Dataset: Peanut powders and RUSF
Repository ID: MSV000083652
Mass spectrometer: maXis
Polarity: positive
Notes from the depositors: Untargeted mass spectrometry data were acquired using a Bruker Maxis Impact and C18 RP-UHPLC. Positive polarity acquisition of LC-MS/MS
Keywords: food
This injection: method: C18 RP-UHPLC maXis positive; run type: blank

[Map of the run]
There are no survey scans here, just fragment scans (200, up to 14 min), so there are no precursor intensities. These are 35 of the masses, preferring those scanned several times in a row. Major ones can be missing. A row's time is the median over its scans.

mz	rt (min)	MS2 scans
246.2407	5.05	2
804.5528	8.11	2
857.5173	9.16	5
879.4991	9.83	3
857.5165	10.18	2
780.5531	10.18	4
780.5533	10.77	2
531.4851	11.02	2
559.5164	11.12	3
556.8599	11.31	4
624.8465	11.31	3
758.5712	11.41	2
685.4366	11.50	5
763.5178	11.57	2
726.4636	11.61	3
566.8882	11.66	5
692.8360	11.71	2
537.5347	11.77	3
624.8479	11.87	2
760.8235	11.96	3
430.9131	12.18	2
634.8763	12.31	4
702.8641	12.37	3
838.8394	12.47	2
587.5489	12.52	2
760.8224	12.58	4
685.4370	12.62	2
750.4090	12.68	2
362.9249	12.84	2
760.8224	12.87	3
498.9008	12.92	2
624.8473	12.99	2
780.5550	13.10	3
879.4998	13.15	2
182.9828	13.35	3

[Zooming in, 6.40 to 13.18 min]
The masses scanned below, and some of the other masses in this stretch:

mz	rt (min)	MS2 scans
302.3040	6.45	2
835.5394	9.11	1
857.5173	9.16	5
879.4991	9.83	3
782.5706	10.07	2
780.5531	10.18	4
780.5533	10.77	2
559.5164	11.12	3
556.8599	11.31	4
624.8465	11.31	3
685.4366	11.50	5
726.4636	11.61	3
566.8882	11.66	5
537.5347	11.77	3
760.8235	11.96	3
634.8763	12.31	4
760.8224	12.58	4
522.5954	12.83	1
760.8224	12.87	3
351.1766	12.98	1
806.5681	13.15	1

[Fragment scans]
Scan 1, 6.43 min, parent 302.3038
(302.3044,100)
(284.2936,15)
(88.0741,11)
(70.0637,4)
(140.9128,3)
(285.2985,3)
Composition C18H40NO2+; not identified further. A better scan would help confirm this.

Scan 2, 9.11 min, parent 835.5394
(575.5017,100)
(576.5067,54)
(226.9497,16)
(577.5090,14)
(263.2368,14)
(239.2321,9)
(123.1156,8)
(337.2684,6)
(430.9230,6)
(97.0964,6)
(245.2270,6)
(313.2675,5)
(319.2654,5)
A weak lead: PI 34:2, C43H79O13P, [M+H]+. This ion alone may not settle the call.

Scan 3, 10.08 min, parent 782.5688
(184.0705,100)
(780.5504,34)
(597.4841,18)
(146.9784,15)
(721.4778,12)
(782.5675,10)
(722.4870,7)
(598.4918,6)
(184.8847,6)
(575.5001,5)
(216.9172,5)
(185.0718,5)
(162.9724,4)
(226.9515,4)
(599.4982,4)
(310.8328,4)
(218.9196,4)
Best ion formula, uncertain: C42H82NNaO8P+. Class: Glycerophospholipids. A better scan would help confirm this.

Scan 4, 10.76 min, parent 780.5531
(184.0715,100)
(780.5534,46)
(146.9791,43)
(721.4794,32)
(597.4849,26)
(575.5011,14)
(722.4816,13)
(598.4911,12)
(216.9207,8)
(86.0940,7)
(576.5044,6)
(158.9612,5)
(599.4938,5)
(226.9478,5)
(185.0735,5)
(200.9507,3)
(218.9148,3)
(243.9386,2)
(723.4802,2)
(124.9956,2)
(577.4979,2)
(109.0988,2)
Best ion formula, uncertain: C42H80NNaO8P+. Class: Glycerophospholipids.

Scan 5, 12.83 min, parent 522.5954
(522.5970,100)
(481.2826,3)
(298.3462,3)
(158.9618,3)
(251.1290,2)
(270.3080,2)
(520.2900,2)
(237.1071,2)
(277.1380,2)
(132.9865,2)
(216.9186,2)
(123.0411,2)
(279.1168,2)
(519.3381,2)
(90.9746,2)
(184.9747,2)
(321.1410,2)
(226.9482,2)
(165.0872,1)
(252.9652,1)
Best ion formula, uncertain: C36H76N+. A better scan would help confirm this.

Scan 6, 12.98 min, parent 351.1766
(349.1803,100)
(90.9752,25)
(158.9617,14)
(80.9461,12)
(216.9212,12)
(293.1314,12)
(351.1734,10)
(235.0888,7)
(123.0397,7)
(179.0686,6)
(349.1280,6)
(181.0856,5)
Best ion formula, uncertain: C17H28NaO6+. This spectrum alone may not be enough to confirm it. Some main peaks are unassigned, so the spectrum may be mixed.

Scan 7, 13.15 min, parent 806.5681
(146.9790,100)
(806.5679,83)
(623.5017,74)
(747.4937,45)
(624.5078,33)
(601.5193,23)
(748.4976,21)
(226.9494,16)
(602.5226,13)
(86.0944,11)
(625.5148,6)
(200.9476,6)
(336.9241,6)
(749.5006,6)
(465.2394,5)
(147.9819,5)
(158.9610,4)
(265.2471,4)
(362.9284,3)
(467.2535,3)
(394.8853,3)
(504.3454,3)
Best ion formula, uncertain: C44H82NNaO8P+.

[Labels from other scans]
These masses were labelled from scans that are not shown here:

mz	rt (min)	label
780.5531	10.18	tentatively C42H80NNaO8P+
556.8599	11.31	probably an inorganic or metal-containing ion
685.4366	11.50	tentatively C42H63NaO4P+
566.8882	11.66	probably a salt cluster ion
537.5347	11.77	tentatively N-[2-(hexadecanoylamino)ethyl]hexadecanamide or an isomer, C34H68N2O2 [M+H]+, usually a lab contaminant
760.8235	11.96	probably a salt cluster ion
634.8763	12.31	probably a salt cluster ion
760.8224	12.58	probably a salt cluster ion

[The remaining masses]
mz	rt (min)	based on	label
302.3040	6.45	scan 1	probably C18H40NO2+
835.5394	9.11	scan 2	tentatively PI 34:2, C43H79O13P [M+H]+
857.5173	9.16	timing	probably [M+Na]+ of the molecule that gives 835.5394 (tentatively PI 34:2)
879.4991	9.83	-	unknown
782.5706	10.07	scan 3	tentatively C42H82NNaO8P+
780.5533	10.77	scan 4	tentatively C42H80NNaO8P+
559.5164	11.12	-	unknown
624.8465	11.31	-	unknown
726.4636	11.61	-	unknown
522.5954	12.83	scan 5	tentatively C36H76N+
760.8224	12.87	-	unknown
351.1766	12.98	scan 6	tentatively C17H28NaO6+ (the spectrum may be mixed)
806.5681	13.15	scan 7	tentatively C44H82NNaO8P+

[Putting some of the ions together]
- At 9.11 min, 2 masses probably come from one molecule, tentatively PI 34:2 (C43H79O13P): 835.5394 [M+H]+ and 857.5173 [M+Na]+.